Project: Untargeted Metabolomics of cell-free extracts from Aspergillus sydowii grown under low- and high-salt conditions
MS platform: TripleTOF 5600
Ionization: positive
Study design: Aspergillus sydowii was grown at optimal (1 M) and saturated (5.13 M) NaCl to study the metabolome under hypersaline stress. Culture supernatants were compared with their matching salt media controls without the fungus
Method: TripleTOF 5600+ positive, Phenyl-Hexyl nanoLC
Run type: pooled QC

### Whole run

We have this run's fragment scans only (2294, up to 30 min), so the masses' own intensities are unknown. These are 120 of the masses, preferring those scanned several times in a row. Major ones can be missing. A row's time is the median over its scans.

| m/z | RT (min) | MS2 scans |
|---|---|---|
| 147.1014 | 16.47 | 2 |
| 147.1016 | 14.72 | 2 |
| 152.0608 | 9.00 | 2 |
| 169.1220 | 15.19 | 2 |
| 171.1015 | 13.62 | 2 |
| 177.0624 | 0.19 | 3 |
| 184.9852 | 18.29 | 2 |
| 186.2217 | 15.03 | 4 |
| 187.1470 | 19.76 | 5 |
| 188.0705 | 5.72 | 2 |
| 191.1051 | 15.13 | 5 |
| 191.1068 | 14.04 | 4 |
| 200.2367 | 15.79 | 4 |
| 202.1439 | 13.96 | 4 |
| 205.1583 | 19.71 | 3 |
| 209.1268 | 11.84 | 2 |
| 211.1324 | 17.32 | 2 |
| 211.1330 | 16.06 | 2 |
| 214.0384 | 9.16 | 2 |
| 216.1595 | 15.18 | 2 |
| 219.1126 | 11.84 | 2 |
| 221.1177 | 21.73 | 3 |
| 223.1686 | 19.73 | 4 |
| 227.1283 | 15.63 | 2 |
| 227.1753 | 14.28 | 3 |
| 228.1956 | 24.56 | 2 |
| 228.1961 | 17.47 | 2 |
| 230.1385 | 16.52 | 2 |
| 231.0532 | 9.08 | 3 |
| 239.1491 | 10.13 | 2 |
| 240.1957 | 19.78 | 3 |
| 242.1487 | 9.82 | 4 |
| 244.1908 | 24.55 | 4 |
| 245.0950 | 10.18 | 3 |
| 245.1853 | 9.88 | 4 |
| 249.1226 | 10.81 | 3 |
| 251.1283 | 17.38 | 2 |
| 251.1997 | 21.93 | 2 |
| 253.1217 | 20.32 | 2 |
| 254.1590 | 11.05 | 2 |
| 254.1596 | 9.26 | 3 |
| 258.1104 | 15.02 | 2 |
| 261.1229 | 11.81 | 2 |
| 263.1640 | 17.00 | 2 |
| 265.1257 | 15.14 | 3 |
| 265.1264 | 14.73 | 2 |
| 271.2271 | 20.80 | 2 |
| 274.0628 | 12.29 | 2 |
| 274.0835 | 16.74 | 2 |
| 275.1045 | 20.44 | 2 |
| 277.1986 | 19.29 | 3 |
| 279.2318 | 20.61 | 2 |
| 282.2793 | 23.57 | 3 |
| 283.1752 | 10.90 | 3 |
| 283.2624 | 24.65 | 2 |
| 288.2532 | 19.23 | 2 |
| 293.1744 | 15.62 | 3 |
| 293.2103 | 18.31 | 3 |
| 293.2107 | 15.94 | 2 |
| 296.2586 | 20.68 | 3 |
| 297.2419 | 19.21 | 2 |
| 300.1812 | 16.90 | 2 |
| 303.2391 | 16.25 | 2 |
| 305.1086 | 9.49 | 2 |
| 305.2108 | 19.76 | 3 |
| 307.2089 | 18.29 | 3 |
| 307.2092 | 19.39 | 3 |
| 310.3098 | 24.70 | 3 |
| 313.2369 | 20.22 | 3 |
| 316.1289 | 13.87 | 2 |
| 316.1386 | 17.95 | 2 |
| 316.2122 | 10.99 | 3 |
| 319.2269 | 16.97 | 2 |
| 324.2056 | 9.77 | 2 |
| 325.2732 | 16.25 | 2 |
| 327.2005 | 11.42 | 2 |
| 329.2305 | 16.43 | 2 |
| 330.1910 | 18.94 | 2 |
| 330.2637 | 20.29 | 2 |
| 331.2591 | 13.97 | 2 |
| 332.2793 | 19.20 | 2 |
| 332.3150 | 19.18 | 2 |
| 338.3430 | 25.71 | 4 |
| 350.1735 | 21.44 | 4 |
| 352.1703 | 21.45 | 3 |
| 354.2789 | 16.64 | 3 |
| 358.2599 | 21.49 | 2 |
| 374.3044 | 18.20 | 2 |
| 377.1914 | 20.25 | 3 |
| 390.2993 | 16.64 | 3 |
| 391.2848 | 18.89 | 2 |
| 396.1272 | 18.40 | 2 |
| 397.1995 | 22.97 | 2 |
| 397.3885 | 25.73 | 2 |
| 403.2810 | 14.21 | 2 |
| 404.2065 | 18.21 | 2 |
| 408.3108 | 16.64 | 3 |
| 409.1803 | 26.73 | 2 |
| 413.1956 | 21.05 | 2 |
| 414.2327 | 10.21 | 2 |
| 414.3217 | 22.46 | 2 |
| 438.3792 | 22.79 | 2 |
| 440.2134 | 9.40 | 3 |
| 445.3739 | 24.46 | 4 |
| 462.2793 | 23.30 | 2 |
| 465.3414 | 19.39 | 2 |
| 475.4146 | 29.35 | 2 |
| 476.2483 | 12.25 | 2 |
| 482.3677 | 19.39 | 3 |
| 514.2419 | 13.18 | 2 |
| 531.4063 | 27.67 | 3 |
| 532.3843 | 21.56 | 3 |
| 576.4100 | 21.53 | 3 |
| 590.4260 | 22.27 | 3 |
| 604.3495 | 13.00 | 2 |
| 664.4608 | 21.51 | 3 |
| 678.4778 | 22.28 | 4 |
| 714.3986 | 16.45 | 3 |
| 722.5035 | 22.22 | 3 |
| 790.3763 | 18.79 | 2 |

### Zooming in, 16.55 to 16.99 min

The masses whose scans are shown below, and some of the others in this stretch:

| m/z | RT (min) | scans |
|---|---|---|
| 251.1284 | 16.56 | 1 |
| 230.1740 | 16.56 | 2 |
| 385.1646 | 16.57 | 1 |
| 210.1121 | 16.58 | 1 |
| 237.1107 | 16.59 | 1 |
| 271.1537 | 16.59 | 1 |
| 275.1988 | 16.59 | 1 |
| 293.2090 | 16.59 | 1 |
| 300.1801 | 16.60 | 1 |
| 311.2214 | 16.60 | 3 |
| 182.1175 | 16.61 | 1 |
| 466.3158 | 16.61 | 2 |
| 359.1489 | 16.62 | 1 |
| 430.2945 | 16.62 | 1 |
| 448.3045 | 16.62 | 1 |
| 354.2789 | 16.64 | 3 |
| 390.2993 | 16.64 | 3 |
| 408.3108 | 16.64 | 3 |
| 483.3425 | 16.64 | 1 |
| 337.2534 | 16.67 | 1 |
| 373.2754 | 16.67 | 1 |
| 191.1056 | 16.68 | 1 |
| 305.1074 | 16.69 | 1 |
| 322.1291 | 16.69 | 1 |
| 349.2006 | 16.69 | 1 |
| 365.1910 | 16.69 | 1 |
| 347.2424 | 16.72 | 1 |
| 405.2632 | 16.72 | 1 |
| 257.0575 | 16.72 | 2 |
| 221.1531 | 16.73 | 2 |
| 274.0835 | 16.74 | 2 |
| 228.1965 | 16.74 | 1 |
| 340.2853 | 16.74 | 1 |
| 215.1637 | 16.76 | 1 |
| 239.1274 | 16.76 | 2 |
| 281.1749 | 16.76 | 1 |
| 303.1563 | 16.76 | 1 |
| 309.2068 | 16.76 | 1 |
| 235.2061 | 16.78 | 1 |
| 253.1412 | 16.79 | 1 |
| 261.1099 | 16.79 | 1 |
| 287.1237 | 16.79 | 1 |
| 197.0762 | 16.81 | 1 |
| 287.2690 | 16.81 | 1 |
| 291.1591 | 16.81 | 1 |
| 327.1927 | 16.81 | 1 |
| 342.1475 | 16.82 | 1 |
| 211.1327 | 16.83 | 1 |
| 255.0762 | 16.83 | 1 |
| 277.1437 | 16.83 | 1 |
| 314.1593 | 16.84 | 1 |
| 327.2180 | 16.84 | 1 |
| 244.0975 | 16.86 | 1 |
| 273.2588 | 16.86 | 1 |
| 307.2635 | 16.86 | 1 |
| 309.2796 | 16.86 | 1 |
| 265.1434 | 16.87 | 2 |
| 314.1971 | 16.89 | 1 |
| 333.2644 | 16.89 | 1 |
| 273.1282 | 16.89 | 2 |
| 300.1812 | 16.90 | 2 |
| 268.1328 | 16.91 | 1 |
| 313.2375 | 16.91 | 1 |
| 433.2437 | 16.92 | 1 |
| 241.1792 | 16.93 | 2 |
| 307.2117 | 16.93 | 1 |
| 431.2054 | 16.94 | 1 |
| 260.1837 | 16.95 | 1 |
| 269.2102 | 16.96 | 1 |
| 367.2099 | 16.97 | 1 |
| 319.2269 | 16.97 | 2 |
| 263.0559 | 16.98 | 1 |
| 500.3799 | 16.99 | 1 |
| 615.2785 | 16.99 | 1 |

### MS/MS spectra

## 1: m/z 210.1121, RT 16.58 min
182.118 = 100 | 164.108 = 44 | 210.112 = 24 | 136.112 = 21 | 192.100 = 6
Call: Fragment formulas: 182.118 C10H16NO2+, 164.108 C10H14NO+, 136.112 C9H14N+. Likely formula C11H15NO3 ([M+H]+, ion C11H16NO3+). (p = 0.93)

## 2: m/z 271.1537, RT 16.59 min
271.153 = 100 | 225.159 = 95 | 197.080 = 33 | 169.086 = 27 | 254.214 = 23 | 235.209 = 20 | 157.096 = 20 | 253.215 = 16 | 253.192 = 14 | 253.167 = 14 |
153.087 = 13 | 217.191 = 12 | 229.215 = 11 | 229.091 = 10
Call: Ion formula C14H23O5+; adduct and structure open. This scan alone may not settle the call.

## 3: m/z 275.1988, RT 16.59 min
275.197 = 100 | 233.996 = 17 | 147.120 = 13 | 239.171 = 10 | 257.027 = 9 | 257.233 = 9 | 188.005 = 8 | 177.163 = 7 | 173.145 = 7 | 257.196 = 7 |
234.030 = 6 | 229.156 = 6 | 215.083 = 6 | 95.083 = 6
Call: Mass differences fit C2H6O to 229.156. Formula: undetermined. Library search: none.

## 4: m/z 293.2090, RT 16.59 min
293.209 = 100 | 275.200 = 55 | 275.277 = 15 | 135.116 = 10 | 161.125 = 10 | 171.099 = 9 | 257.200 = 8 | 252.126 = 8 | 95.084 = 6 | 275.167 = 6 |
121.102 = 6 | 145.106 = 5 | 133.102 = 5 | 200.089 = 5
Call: Mass differences fit H2O to 275.200. Tentative formulas, best first: C18H29O3+ 0.58. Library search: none.

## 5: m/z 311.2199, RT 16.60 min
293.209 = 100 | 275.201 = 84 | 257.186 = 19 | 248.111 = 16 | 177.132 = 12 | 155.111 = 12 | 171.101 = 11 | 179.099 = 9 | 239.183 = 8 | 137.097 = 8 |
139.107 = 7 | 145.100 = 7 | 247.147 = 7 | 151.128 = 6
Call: Mass differences fit H2O to 293.209, 2 H2O to 275.201. Formula: undetermined. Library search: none.

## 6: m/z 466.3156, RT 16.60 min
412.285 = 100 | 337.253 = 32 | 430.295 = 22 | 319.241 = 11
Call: [M+H]+, C26H43NO6, CC(CCC(=O)NCC(=O)O)C1CCC2C3C(O)CC4CC(O)CCC4(C)C3CC(O)C12C, glycocholic acid [level 2]

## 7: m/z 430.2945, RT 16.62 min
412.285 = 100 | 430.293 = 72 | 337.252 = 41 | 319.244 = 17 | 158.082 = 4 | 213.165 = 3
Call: Appears at about the same time as scan 6, and together they fit one molecule, C26H43NO6, as [M+H]+ there and [M+H-2H2O]+ here. That would make the ion C26H40NO4+.

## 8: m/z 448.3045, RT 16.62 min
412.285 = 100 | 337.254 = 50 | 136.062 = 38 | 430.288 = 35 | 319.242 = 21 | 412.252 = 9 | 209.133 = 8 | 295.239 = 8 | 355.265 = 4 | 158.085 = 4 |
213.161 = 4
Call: Elutes with scan 6, and the two masses fit one molecule, C26H43NO6, as [M+H]+ there and [M+H-H2O]+ here. That would make the ion C26H42NO5+.

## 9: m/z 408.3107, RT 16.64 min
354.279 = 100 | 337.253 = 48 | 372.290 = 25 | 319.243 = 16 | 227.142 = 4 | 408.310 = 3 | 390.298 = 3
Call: Mass differences fit 2 H2O to 372.290, 3 H2O to 354.279. Tentatively CC(CCC(N)=O)C1CCC2C3C(O)CC4CC(O)CCC4(C)C3CC(O)C12C (C24H41NO4, [M+H]+). (p = 0.56).
Structure candidates for C24H41NO4 [M+H]+, most likely first:
CC(CCC(N)=O)C1CCC2C3C(O)CC4CC(O)CCC4(C)C3CC(O)C12C (0.56)
CC(CCC(=O)O)C1CCC2C3C(O)CC4CC(N)CCC4(C)C3CC(O)C12C (0.06)
other (0.38)

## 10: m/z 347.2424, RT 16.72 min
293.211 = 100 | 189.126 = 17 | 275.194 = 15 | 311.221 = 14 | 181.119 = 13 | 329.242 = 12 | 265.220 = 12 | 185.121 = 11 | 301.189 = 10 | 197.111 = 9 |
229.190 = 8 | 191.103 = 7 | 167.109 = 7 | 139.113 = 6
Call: Fragments: 311.221 C18H31O4+, 293.211 C18H29O3+, 139.113 C9H15O+. Likely formula C18H34O6 ([M+H]+, ion C18H35O6+). (p = 0.90).
Structure candidates for C18H34O6 [M+H]+, most likely first:
Phloionic acid, O=C(O)CCCCCCCC(O)C(O)CCCCCCCC(=O)O (0.38)
other (0.62)

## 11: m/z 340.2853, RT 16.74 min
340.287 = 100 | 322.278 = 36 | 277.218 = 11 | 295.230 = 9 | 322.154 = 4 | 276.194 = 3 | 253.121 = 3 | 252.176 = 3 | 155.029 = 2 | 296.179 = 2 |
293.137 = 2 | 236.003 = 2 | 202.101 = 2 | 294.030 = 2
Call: Ion formula probably C20H38NO3+. This scan alone may not settle the call.

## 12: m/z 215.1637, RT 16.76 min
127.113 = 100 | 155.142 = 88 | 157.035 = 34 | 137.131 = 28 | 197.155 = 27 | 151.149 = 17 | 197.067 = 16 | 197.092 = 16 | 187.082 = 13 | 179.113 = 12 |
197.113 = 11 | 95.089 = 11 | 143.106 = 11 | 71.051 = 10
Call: Mass differences fit C2H4O2 to 155.142. Peaks explained: 197.155 C12H21O2+, 155.142 C10H19O+, 127.113 C8H15O+. Likely formula C12H22O3 ([M+H]+, ion C12H23O3+). (p = 0.72)

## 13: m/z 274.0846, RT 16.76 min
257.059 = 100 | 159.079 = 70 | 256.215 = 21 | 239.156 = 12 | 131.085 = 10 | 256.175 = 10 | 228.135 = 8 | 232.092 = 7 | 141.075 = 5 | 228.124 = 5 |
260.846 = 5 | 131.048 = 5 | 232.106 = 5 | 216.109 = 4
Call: Mass differences fit NH3 to 257.059. Low-mass fragments fit 131.085 C10H11+. Tentative formulas, best first: C10H16N3O4S+ 0.60. Top candidate: [M+H]+ of C10H15N3O4S. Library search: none.

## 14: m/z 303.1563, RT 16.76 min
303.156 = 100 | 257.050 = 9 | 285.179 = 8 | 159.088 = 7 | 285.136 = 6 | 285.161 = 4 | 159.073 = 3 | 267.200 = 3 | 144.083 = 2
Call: Ion formula probably C16H24NaO4+. Another ion of the same compound would help confirm this.

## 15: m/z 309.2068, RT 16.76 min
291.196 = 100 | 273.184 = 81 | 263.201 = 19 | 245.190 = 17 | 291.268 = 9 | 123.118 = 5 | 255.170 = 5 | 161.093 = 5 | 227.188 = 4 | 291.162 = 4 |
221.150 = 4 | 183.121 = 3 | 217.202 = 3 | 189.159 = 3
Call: Peaks explained: 291.196 C18H27O3+, 273.184 C18H25O2+, 263.201 C17H27O2+, 245.190 C17H25O+, 123.118 C9H15+. Ion formula C18H29O4+; adduct and structure open. (p = 1.00)

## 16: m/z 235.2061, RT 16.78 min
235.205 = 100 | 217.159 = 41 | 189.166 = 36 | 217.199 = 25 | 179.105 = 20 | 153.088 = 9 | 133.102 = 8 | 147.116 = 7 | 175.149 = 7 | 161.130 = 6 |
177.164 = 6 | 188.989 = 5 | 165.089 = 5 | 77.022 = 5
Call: Mass differences fit C2H6O to 189.166. Assigned product ions: 177.164 C13H21+, 175.149 C13H19+, 133.102 C10H13+. Ion formula probably C16H27O+.

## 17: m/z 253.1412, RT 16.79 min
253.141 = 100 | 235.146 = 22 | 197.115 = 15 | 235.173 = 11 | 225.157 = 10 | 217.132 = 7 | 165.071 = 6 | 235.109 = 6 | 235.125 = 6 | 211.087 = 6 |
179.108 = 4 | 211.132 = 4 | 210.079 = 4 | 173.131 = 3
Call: Mass differences fit C2H2O to 211.132. Ion formula C12H22NaO4+; adduct and structure open. Another ion of the same compound would help confirm this.

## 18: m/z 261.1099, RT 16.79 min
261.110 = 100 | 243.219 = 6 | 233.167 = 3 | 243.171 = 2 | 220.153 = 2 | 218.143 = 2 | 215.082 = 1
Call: Ion formula probably C13H18NaO4+. Another ion of the same compound would help confirm this.

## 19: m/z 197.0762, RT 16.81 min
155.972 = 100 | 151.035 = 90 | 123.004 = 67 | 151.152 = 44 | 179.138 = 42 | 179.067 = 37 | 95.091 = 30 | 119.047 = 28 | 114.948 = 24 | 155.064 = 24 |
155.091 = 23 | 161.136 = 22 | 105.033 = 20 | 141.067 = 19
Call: Mass differences fit C2H6O to 151.035. Formula: undetermined. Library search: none.

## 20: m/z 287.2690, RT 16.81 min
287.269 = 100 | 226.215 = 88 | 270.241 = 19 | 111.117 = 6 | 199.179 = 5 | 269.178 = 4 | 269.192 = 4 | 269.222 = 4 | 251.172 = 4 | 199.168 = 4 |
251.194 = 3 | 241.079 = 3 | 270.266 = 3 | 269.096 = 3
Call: Ion formula C16H35N2O2+; adduct and structure open. This scan alone may not settle the call.

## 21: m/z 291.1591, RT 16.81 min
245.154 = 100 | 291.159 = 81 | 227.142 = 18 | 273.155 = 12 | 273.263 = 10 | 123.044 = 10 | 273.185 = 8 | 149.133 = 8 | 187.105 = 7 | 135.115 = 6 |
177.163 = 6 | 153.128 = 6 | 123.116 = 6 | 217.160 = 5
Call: Mass differences fit CH2O2 to 245.154, CH2O2 + H2O to 227.142. Likely formula C17H22O4 ([M+H]+, ion C17H23O4+). (p = 0.71)

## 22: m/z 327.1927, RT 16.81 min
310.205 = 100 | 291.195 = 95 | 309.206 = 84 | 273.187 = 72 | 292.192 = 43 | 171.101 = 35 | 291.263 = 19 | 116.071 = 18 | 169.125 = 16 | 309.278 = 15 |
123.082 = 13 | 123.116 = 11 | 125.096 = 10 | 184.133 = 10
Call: Assigned product ions: 273.187 C18H25O2+, 171.101 C9H15O3+, 125.096 C8H13O+, 123.116 C9H15+. Ion formula probably C19H28NaO3+. Some main peaks are unassigned, so the spectrum may be mixed.

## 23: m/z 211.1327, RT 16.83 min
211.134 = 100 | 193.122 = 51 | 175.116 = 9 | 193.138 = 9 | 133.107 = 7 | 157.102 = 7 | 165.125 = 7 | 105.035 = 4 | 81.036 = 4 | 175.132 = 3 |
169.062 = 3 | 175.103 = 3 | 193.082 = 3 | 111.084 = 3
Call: Likely formula C12H18O3 ([M+H]+, ion C12H19O3+). (p = 0.92)

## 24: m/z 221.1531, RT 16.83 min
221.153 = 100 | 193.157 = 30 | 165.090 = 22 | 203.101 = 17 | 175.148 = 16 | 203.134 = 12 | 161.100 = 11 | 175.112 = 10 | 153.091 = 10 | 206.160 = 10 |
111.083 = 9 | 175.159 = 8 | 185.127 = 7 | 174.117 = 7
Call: Mass differences fit CH2O2 to 175.148, C2H6O to 175.112, C4H8 to 165.090, C5H8 to 153.091. Fragment formulas: 175.148 C13H19+, 175.112 C12H15O+, 165.090 C10H13O2+. Ion formula C14H21O2+; adduct and structure open.

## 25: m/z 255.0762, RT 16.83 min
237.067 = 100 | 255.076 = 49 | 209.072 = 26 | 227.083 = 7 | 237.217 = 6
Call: Fragments: 237.067 C14H9N2O2+, 227.083 C13H11N2O2+, 209.072 C13H9N2O+. Likely formula C14H10N2O3 ([M+H]+, ion C14H11N2O3+). (p = 0.97).
Structure candidates for C14H10N2O3 [M+H]+, most likely first:
6-(hydroxymethyl)phenazine-1-carboxylic acid, O=C(O)c1cccc2nc3c(CO)cccc3nc12 (0.23)
other (0.77)

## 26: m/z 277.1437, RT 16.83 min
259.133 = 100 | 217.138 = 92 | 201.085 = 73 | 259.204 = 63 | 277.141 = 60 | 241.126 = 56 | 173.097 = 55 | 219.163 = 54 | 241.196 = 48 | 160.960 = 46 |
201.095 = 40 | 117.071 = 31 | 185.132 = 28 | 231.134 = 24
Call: Mass differences fit H2O to 259.133. Ion formula C16H21O4+; adduct and structure open.

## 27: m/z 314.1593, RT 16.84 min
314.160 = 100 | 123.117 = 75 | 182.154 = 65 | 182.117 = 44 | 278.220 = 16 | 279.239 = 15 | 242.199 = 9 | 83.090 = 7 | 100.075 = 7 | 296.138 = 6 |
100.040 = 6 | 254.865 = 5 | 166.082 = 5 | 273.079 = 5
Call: Mass differences fit C5H8O4 to 182.117. Low-mass fragments fit 123.117 C9H15+, 100.040 C4H6NO2+. Tentative formulas, best first: C15H24NO6+ 0.54. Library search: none.

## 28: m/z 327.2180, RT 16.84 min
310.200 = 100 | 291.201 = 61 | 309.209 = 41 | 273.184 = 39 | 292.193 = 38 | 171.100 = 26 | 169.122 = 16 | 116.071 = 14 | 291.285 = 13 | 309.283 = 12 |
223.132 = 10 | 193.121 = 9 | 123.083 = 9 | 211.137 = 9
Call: Mass differences fit H2O to 309.209. Ion formula C18H31O5+; adduct and structure open. This scan alone may not settle the call.

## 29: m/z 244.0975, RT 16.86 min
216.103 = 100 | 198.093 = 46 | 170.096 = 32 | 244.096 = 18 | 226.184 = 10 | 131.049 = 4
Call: Mass differences fit CO to 216.103, CH2O2 to 198.093, C2H2O3 to 170.096. Fragment formulas: 216.103 C13H14NO2+, 170.096 C12H12N+. Tentatively 2-(2-formylpyrrol-1-yl)-3-phenylpropanoic acid, O=Cc1cccn1C(Cc1ccccc1)C(=O)O (C14H13NO3, [M+H]+). (p = 0.64).
Structure candidates for C14H13NO3 [M+H]+, most likely first:
2-(2-formylpyrrol-1-yl)-3-phenylpropanoic acid, O=Cc1cccn1C(Cc1ccccc1)C(=O)O (0.64)
O=C(O)C1=CCC2C(Cc3ccccc3)C(=O)N12 (0.04)
other (0.32)

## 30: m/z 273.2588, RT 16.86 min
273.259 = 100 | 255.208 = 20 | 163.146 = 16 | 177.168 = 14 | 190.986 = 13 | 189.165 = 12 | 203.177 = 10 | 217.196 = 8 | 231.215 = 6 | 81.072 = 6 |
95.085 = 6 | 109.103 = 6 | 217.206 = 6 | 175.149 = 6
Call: Mass differences fit C4H8 to 217.196. Assigned product ions: 217.196 C16H25+, 189.165 C14H21+. Ion formula probably C20H33+.

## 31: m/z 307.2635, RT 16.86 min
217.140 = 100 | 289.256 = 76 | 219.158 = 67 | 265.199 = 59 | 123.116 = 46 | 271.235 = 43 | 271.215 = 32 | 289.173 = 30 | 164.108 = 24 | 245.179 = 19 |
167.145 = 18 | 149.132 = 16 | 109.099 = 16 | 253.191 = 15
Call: Ion formula C20H35O2+; adduct and structure open. Some main peaks are unassigned, so the spectrum may be mixed.

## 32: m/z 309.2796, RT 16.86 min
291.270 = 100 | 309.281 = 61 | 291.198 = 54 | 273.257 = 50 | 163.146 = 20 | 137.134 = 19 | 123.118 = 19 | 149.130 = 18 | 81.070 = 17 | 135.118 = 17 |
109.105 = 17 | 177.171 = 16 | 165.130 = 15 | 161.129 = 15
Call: Mass differences fit H2O to 291.270. Ion formula C20H37O2+; adduct and structure open.

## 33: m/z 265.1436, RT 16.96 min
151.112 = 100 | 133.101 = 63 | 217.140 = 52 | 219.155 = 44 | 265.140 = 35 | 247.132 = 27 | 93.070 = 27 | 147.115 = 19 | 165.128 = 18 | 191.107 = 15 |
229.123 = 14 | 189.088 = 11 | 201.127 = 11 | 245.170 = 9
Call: Mass differences fit H2O to 247.132, 2 H2O to 229.123, CH2O2 + H2O to 201.127, C5H8O4 to 133.101. Likely formula C15H20O4 ([M+H]+, ion C15H21O4+). (p = 0.72)

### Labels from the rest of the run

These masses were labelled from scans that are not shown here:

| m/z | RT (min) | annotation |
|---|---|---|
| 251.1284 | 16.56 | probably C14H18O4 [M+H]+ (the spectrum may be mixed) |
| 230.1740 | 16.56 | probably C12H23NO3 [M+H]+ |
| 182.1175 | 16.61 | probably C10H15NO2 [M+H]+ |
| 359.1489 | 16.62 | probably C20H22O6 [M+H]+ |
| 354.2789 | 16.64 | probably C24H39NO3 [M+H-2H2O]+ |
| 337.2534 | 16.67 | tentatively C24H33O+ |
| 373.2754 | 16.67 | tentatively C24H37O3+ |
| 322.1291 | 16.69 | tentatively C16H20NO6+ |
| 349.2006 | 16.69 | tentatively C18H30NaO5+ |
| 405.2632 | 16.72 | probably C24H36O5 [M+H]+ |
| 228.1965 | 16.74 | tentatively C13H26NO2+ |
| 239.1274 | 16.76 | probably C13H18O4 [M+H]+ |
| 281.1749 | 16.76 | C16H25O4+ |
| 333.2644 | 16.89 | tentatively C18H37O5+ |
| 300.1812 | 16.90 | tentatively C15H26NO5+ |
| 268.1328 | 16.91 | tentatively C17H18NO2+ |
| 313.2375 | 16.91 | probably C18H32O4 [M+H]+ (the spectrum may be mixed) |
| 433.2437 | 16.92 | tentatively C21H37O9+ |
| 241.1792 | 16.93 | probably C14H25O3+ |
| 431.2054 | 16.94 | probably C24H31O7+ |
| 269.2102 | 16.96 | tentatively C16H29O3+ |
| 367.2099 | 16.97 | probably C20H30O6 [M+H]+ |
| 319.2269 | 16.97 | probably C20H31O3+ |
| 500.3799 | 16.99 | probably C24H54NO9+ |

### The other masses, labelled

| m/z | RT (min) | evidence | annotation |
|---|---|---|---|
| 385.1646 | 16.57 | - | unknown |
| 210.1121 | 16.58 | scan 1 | probably C11H15NO3 [M+H]+ |
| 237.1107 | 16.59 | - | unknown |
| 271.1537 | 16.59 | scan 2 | probably C14H23O5+ |
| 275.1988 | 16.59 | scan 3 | unknown |
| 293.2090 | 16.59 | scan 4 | unknown |
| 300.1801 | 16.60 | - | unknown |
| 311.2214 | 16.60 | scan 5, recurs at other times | unknown (perhaps background, or a peak's tail) |
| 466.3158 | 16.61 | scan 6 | putatively glycocholic acid, C26H43NO6 [M+H]+ |
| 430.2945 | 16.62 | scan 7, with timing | probably [M+H-2H2O]+ of the molecule that gives 466.3158 (putatively glycocholic acid) |
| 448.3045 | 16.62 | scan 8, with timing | probably [M+H-H2O]+ of the molecule that gives 466.3158 (putatively glycocholic acid) |
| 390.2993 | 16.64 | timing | probably [M+H-H2O]+ of the molecule that gives 408.3108 (C24H41NO4) |
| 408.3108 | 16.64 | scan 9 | tentatively CC(CCC(N)=O)C1CCC2C3C(O)CC4CC(O)CCC4(C)C3CC(O)C12C, C24H41NO4 [M+H]+ |
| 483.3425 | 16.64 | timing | probably [M+NH4]+ of the molecule that gives 466.3158 (putatively glycocholic acid) |
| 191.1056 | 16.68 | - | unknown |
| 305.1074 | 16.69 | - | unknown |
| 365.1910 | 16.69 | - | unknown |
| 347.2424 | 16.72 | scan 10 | probably C18H34O6 [M+H]+ |
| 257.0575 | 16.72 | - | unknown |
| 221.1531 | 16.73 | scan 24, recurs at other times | probably C14H21O2+ (perhaps background, or a peak's tail) |
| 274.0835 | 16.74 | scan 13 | unknown |
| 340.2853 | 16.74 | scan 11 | tentatively C20H38NO3+ |
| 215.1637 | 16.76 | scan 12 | probably C12H22O3 [M+H]+ |
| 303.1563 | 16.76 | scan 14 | tentatively C16H24NaO4+ |
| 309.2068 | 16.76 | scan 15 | C18H29O4+ |
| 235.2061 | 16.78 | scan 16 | tentatively C16H27O+ |
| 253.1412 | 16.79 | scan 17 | probably C12H22NaO4+ |
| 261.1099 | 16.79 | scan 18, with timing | probably [M+Na]+ of the molecule that gives 239.1274 (C13H18O4) |
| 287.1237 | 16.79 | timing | probably [M+Na]+ of the molecule that gives 265.1434 (C15H20O4) |
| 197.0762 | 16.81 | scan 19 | unknown |
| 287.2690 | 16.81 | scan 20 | probably C16H35N2O2+ |
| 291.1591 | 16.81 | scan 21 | probably C17H22O4 [M+H]+ |
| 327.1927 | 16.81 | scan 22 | tentatively C19H28NaO3+ (the spectrum may be mixed) |
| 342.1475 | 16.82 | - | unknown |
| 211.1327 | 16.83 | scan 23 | probably C12H18O3 [M+H]+ |
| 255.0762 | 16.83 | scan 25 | probably C14H10N2O3 [M+H]+ |
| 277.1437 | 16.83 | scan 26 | probably C16H21O4+ |
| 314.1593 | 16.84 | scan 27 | unknown |
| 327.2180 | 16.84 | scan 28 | probably C18H31O5+ |
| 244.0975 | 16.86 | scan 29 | tentatively 2-(2-formylpyrrol-1-yl)-3-phenylpropanoic acid, C14H13NO3 [M+H]+ |
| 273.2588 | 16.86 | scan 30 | tentatively C20H33+ |
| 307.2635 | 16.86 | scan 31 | probably C20H35O2+ (the spectrum may be mixed) |
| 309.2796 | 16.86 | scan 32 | probably C20H37O2+ |
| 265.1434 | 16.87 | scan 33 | probably C15H20O4 [M+H]+ |
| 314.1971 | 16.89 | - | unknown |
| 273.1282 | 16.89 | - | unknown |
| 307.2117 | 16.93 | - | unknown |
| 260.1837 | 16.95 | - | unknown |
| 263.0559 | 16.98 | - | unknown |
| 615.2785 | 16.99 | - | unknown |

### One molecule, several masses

- At 16.61 min, 4 masses probably come from one molecule, putatively glycocholic acid (C26H43NO6): 466.3158 [M+H]+, 483.3425 [M+NH4]+, 448.3045 [M+H-H2O]+ and 430.2945 [M+H-2H2O]+.
- At 16.64 min, 2 masses probably come from one molecule, tentatively CC(CCC(N)=O)C1CCC2C3C(O)CC4CC(O)CCC4(C)C3CC(O)C12C (C24H41NO4): 408.3108 [M+H]+ and 390.2993 [M+H-H2O]+.
- At 16.76 min, 2 masses probably come from one molecule, C13H18O4: 239.1274 [M+H]+ and 261.1099 [M+Na]+.
- At 16.87 min, 2 masses probably come from one molecule, C15H20O4: 265.1434 [M+H]+ and 287.1237 [M+Na]+.